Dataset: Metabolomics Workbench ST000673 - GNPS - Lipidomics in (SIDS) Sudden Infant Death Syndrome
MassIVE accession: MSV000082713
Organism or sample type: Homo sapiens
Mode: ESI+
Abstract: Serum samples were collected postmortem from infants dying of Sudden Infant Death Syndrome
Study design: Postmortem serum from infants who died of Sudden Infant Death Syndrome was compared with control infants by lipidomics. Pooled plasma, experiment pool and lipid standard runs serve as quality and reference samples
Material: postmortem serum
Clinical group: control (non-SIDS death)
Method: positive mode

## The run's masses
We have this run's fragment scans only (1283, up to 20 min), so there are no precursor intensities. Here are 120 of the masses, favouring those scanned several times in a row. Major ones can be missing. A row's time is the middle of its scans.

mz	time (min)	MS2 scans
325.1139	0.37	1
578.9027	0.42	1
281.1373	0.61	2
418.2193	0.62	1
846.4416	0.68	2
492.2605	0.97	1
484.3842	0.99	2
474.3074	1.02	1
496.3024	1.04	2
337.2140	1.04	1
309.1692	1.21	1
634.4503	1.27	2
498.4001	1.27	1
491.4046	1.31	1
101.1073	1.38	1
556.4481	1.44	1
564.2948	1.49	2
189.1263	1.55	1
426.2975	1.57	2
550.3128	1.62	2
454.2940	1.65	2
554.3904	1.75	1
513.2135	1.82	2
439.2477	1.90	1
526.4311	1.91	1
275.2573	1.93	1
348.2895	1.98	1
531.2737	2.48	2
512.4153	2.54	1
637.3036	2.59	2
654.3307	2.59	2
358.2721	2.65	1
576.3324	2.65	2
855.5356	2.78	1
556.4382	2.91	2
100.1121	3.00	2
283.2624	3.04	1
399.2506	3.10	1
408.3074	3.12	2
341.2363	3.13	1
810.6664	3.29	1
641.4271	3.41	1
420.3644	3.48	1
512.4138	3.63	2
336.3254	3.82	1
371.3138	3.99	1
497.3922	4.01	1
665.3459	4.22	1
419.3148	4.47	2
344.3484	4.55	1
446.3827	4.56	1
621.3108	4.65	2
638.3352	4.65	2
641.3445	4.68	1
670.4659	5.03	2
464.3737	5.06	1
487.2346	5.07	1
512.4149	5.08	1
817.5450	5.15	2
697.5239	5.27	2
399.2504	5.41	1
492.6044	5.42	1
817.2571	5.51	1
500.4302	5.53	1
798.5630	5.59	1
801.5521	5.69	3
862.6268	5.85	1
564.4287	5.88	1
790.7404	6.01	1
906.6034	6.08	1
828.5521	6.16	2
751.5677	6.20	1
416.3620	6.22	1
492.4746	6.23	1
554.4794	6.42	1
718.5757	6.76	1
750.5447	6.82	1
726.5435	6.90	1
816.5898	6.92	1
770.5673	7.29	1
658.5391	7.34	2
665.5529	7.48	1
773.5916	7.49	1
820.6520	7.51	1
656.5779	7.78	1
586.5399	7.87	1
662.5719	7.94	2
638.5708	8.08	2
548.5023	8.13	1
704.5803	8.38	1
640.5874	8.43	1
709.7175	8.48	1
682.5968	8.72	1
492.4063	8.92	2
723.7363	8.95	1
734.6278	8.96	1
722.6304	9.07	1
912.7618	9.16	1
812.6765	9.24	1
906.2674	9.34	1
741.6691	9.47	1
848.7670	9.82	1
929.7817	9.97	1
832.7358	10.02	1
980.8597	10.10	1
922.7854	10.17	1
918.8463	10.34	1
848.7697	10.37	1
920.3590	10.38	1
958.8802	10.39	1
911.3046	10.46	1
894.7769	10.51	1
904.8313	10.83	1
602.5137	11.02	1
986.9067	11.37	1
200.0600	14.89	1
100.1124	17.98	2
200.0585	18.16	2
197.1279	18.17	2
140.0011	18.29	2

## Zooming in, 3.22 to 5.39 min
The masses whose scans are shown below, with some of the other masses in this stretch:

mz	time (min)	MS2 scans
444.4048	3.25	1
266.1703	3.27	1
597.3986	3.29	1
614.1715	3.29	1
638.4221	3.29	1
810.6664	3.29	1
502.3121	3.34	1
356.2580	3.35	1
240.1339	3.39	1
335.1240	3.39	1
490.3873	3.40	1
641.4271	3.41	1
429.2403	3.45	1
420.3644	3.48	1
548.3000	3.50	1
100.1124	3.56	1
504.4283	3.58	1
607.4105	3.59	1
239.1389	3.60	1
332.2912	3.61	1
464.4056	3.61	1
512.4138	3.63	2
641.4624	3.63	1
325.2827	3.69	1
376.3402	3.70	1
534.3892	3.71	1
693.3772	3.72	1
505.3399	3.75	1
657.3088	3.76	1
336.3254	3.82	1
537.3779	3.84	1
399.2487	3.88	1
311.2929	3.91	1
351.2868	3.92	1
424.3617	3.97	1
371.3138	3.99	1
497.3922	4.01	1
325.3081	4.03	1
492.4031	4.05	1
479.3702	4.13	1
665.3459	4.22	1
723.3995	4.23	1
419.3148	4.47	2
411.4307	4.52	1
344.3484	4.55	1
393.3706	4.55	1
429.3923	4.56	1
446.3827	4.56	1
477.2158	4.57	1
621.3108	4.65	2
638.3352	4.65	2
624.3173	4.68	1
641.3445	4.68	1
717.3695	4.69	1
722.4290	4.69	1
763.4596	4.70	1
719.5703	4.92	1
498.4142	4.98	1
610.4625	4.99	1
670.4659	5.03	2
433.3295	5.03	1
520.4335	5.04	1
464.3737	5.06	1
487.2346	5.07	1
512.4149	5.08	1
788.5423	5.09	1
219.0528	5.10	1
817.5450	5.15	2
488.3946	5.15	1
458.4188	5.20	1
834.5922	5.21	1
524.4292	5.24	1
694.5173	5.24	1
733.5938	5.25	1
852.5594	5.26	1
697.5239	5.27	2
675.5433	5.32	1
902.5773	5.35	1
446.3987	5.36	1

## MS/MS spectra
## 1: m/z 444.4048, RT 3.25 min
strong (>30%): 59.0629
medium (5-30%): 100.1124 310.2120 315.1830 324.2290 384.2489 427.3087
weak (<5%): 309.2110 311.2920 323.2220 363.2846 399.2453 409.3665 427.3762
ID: Tentative composition C26H54NO4+. The call may need more than this one scan.

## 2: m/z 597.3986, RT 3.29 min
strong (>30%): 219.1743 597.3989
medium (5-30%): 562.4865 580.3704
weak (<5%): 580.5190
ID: Mass differences fit NH3 to 580.3704. Tentative formulas, best first: C32H54N4NaO5+ 0.11. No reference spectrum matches.

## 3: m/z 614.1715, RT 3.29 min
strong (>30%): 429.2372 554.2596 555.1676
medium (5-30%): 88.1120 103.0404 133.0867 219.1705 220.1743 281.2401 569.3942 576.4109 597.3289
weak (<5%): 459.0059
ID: By mass alone: 133.0867 C6H13O3+, 88.1120 C5H14N+. Formula: undetermined. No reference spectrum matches.

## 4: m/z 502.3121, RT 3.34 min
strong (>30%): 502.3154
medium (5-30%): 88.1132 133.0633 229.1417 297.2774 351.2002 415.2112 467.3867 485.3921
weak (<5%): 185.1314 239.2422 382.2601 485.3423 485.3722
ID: Formula: undetermined. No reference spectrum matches.

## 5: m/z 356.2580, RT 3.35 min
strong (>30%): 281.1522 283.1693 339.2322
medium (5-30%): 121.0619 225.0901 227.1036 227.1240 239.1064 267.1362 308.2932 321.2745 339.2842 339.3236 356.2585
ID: The ion is C23H34NO2+.

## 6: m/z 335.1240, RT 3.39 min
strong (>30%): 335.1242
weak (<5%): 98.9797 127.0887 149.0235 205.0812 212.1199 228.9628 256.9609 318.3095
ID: The ion is C19H20NaO4+. Another ion of the same compound would help confirm this.

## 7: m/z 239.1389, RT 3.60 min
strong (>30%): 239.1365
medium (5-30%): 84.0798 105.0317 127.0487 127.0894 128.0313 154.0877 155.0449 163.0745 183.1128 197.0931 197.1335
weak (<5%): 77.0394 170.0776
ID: Mass differences fit C3H6 to 197.0931. By mass alone: 155.0449 C6H7N2O3+, 77.0394 C6H5+. Formula: undetermined. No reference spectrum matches.

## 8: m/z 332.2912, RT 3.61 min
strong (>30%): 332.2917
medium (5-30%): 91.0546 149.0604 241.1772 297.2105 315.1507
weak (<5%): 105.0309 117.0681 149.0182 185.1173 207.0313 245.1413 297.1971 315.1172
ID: Tentative composition C20H39NNaO+. Another ion of the same compound would help confirm this.

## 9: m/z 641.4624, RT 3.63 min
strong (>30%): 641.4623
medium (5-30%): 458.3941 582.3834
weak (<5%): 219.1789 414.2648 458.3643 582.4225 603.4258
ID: The ion is C33H67N2NaO6P+. Another ion of the same compound would help confirm this.

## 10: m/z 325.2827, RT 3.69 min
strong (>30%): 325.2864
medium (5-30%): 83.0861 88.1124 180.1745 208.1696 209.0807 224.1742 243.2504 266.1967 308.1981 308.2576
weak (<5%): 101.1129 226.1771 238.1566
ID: Mass differences fit NH3 to 308.2576. By mass alone: 88.1124 C5H14N+, 83.0861 C6H11+. Formula: undetermined. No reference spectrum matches.

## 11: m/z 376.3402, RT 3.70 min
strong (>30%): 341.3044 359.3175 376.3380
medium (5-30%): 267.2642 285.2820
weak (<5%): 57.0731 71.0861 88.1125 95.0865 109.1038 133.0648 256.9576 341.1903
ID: Mass differences fit H2O + NH3 to 341.3044. Tentative formulas, best first: C21H46NO4+ 0.76. If right, neutral C21H42O4, [M+NH4]+. Assuming C21H46NO4+: fragments: 359.3175 C21H43O4+, 341.3044 C21H41O3+. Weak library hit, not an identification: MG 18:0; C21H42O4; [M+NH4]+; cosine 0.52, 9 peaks.

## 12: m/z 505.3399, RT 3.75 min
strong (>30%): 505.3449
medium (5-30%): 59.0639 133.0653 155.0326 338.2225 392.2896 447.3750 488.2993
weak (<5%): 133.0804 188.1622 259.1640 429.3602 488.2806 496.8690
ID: Formula: undetermined. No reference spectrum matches.

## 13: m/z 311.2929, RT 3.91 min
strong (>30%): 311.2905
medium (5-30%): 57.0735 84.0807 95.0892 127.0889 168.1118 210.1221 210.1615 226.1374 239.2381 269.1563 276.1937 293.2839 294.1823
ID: By mass alone: 84.0807 C5H10N+. Formula: undetermined. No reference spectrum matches.

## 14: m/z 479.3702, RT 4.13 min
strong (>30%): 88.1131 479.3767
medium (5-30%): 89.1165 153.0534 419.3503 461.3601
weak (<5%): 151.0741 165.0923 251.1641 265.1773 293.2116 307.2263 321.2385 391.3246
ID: Mass differences fit H2O to 461.3601, C2H4O2 to 419.3503. Formula: undetermined. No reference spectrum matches.

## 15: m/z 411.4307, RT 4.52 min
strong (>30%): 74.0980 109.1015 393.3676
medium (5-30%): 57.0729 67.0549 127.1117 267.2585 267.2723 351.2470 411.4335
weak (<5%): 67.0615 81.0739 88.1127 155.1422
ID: Tentative composition C26H55N2O+. Confidence 0.75.
Fragment ions:
411.4335 C26H55N2O+ precursor
155.1422 C10H19O+
127.1117 C8H15O+
109.1015 C8H13+
88.1127 C5H14N+
67.0549 C5H7+

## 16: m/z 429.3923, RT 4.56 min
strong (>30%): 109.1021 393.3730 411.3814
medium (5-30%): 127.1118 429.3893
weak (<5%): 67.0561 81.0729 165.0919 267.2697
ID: Likely formula C26H52O4 ([M+H]+, ion C26H53O4+). Confidence 1.00. Likely class: Fatty Acyls.
Fragment ions:
429.3893 C26H53O4+ precursor
411.3814 C26H51O3+ (H2O lost)
393.3730 C26H49O2+ (2 H2O lost)
127.1118 C8H15O+
109.1021 C8H13+

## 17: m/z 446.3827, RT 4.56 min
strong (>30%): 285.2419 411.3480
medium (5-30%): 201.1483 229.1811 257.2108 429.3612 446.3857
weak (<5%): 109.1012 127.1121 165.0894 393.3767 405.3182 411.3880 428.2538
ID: Likely formula C25H48O5 ([M+NH4]+, ion C25H52NO5+). Confidence 0.98. Likely class: Glycerolipids.
Fragment ions:
446.3857 C25H52NO5+ precursor
411.3480 C25H47O4+ (H2O + NH3 lost)
285.2419 C17H33O3+
257.2108 C15H29O3+
201.1483 C11H21O3+
109.1012 C8H13+

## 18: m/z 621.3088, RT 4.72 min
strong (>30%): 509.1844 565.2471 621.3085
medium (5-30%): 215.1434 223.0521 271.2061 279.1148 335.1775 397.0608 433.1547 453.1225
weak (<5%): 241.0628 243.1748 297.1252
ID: Likely formula C33H50O7P2 ([M+H]+, ion C33H51O7P2+). Confidence 0.95. Likely class: Benzene and substituted derivatives.
Fragment ions:
621.3085 C33H51O7P2+ precursor
565.2471 C29H43O7P2+ (C4H8 lost)
509.1844 C25H35O7P2+
453.1225 C21H27O7P2+
433.1547 C19H31O7P2+
397.0608 C17H19O7P2+
335.1775 C19H28O3P+
297.1252 C15H22O4P+
279.1148 C15H20O3P+
271.2061 C19H27O+
243.1748 C17H23O+
223.0521 C11H12O3P+
215.1434 C15H19O+

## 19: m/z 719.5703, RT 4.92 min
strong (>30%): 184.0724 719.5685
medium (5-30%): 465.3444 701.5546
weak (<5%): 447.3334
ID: Likely formula C39H79N2O7P ([M+H]+, ion C39H80N2O7P+). Confidence 0.92.
Fragment ions:
719.5685 C39H80N2O7P+ precursor
465.3444 C23H50N2O5P+
184.0724 C5H15NO4P+

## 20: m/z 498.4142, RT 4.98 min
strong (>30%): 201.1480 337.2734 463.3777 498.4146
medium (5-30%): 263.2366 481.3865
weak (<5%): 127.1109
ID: The fragments point to diacylglycerol: DG 8:0_18:2, C29H52O5, [M+NH4]+.
Fragment ions:
498.4146 C29H56NO5+ precursor
481.3865 C29H53O5+ (NH3 lost)
463.3777 C29H51O4+ (H2O + NH3 lost)
337.2734 C21H37O3+
263.2366 C18H31O+
201.1480 C11H21O3+
127.1109 C8H15O+

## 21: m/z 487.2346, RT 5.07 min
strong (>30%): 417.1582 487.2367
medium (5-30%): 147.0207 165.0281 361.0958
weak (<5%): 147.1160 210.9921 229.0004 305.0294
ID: Likely formula C24H40O6P2 ([M+H]+, ion C24H41O6P2+). Confidence 0.78.
Possible structures for C24H40O6P2 [M+H]+ (probability):
CC(C)(C)COP1OCC2(CO1)COP(Oc1ccc(C(C)(C)C)cc1C(C)(C)C)OC2 (in silico) (20%)
something else (80%)
Fragment ions:
487.2367 C24H41O6P2+ precursor
417.1582 C19H31O6P2+ (C5H10 lost)
361.0958 C15H23O6P2+
210.9921 C5H9O5P2+
147.0207 C5H8O3P+

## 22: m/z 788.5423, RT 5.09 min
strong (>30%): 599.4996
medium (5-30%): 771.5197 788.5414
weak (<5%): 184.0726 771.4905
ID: phosphatidylglycerol (or its isomer BMP); PG 36:4; C42H75O10P; [M+NH4]+.
Fragment ions:
788.5414 C42H79NO10P+ precursor
771.5197 C42H76O10P+ (NH3 lost)

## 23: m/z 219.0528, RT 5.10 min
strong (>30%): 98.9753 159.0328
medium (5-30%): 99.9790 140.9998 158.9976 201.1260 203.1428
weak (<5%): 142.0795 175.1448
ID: Likely metal adduct ion. Confidence 0.60.

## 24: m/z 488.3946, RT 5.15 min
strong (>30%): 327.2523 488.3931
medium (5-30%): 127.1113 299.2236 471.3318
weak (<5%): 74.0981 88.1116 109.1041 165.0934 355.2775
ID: Tentative formulas, best first: C27H54NO6+ 0.65. Assuming C27H54NO6+: fragment formulas: 327.2523 C19H35O4+, 127.1113 C8H15O+. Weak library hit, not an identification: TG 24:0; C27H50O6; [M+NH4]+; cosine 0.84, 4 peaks.

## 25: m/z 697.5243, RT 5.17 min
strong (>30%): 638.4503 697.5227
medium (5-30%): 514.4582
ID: [M+Na]+ of SM 32:1;O2, C37H75N2O6P. Confidence 0.96.
Fragment ions:
697.5227 C37H75N2NaO6P+ precursor
638.4503 C34H66NNaO6P+ (C3H9N lost)
514.4582 C32H61NNaO2+

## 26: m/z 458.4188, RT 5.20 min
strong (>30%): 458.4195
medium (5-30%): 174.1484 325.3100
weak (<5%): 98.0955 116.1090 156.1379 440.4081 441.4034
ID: Likely formula C27H55NO4 ([M+H]+, ion C27H56NO4+). Confidence 0.94. Likely class: Fatty Acyls.
Possible structures for C27H55NO4 [M+H]+ (probability):
CCCCCCCCCCCCCCCCCC(=O)OC(C)CN(CC(C)O)CC(C)O (in silico) (10%)
something else (90%)
Fragment ions:
458.4195 C27H56NO4+ precursor
440.4081 C27H54NO3+ (H2O lost)
325.3100 C21H41O2+
174.1484 C9H20NO2+
156.1379 C9H18NO+
98.0955 C6H12N+

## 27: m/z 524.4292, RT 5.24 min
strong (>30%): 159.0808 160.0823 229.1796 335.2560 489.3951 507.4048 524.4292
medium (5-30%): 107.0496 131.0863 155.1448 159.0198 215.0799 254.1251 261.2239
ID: DG 10:0_18:3, C31H54O5, [M+NH4]+; diacylglycerol by its class-specific fragments.
Fragment ions:
524.4292 C31H58NO5+ precursor
507.4048 C31H55O5+ (NH3 lost)
489.3951 C31H53O4+ (H2O + NH3 lost)
229.1796 C13H25O3+
215.0799 C9H13NO5+•
159.0808 C11H11O+
131.0863 C10H11+
107.0496 C7H7O+

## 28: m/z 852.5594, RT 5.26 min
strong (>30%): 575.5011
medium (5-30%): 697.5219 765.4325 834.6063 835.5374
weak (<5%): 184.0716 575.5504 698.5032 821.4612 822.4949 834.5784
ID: [M+NH4]+ of PI 34:2, C43H79O13P (rule-based lipid annotation).
Fragment ions:
835.5374 C43H80O13P+ (NH3 lost)
697.5219 C40H73O9+
575.5011 C37H67O4+

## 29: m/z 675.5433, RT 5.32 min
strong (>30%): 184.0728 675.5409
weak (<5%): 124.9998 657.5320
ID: Appears at about the same time as scan 25, and the two masses fit one molecule, C37H75N2O6P, as [M+Na]+ there and [M+H]+ here. So this ion is probably C37H76N2O6P+.
Fragment ions:
675.5409 C37H76N2O6P+ precursor
184.0728 C5H15NO4P+

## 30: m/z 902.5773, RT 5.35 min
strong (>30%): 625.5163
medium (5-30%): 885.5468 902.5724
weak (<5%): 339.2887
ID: Likely formula C47H81O13P ([M+NH4]+, ion C47H85NO13P+). Confidence 1.00. Likely class: Glycerophospholipids.
Fragment ions:
902.5724 C47H85NO13P+ precursor
885.5468 C47H82O13P+ (NH3 lost)
339.2887 C21H39O3+

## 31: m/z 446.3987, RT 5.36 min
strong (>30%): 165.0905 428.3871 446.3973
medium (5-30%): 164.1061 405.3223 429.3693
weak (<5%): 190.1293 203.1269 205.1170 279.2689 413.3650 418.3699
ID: Mass differences fit H2O to 428.3871. Tentative formulas, best first: C29H52NO2+ 0.97. If right, neutral C29H51NO2, [M+H]+. Assuming C29H52NO2+: assigned product ions: 428.3871 C29H50NO+, 279.2689 C19H35O+, 165.0905 C10H13O2+, 164.1061 C10H14NO+. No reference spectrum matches.

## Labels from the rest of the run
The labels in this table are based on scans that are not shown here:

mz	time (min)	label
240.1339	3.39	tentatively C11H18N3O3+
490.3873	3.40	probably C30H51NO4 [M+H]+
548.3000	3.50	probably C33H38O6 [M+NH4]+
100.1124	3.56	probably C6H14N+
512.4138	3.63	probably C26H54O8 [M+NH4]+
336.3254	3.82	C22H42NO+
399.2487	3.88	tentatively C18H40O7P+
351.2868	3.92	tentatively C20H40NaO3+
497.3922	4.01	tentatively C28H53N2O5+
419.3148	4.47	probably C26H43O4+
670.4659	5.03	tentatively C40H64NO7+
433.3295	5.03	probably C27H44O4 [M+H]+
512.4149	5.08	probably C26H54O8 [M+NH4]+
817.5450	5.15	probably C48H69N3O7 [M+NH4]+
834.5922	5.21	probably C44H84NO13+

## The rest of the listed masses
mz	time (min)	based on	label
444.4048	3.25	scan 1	tentatively C26H54NO4+
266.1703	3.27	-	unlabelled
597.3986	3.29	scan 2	unlabelled
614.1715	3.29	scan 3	unlabelled
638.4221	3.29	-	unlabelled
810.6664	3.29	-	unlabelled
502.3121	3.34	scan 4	unlabelled
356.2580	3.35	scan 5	probably C23H34NO2+
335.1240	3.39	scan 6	probably C19H20NaO4+
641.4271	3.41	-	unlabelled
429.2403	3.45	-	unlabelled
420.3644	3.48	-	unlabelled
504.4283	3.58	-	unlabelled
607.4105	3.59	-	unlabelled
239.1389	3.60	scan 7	unlabelled
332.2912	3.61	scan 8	tentatively C20H39NNaO+
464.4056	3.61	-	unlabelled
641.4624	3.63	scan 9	probably C33H67N2NaO6P+
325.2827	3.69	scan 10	unlabelled
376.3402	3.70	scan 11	unlabelled
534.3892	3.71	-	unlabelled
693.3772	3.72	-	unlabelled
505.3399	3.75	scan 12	unlabelled
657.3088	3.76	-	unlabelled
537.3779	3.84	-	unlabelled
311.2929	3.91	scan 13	unlabelled
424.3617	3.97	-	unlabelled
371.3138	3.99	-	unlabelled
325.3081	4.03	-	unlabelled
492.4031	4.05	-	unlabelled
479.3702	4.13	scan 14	unlabelled
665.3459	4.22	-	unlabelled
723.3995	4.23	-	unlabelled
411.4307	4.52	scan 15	tentatively C26H55N2O+
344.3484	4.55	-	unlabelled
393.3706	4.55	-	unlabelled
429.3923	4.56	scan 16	probably C26H52O4 [M+H]+
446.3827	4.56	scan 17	probably C25H48O5 [M+NH4]+
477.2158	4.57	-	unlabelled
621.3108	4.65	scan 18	probably C33H50O7P2 [M+H]+
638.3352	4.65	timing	probably [M+NH4]+ of the molecule that gives 621.3108 (C33H50O7P2)
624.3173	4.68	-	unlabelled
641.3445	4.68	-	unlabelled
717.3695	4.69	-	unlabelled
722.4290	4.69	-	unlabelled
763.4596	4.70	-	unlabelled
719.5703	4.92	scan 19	probably C39H79N2O7P [M+H]+
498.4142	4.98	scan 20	DG 8:0_18:2, C29H52O5 [M+NH4]+
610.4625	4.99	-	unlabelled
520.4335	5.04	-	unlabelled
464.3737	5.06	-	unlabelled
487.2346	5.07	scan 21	probably C24H40O6P2 [M+H]+
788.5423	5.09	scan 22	PG 36:4 or its isomer BMP, C42H75O10P [M+NH4]+
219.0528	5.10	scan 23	probably a metal adduct ion
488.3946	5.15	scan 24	unlabelled
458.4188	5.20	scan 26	probably C27H55NO4 [M+H]+
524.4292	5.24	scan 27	DG 10:0_18:3, C31H54O5 [M+NH4]+
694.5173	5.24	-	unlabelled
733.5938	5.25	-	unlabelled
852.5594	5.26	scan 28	PI 34:2, C43H79O13P [M+NH4]+
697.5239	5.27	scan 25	SM 32:1;O2, C37H75N2O6P [M+Na]+
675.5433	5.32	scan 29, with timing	probably [M+H]+ of the molecule that gives 697.5239 (SM 32:1;O2)
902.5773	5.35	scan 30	probably C47H81O13P [M+NH4]+
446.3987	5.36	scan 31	unlabelled

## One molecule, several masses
- At 4.65 min, 2 masses probably come from one molecule, C33H50O7P2: 621.3108 [M+H]+ and 638.3352 [M+NH4]+.
- At 5.27 min, 2 masses probably come from one molecule, SM 32:1;O2 (C37H75N2O6P): 697.5239 [M+Na]+ and 675.5433 [M+H]+.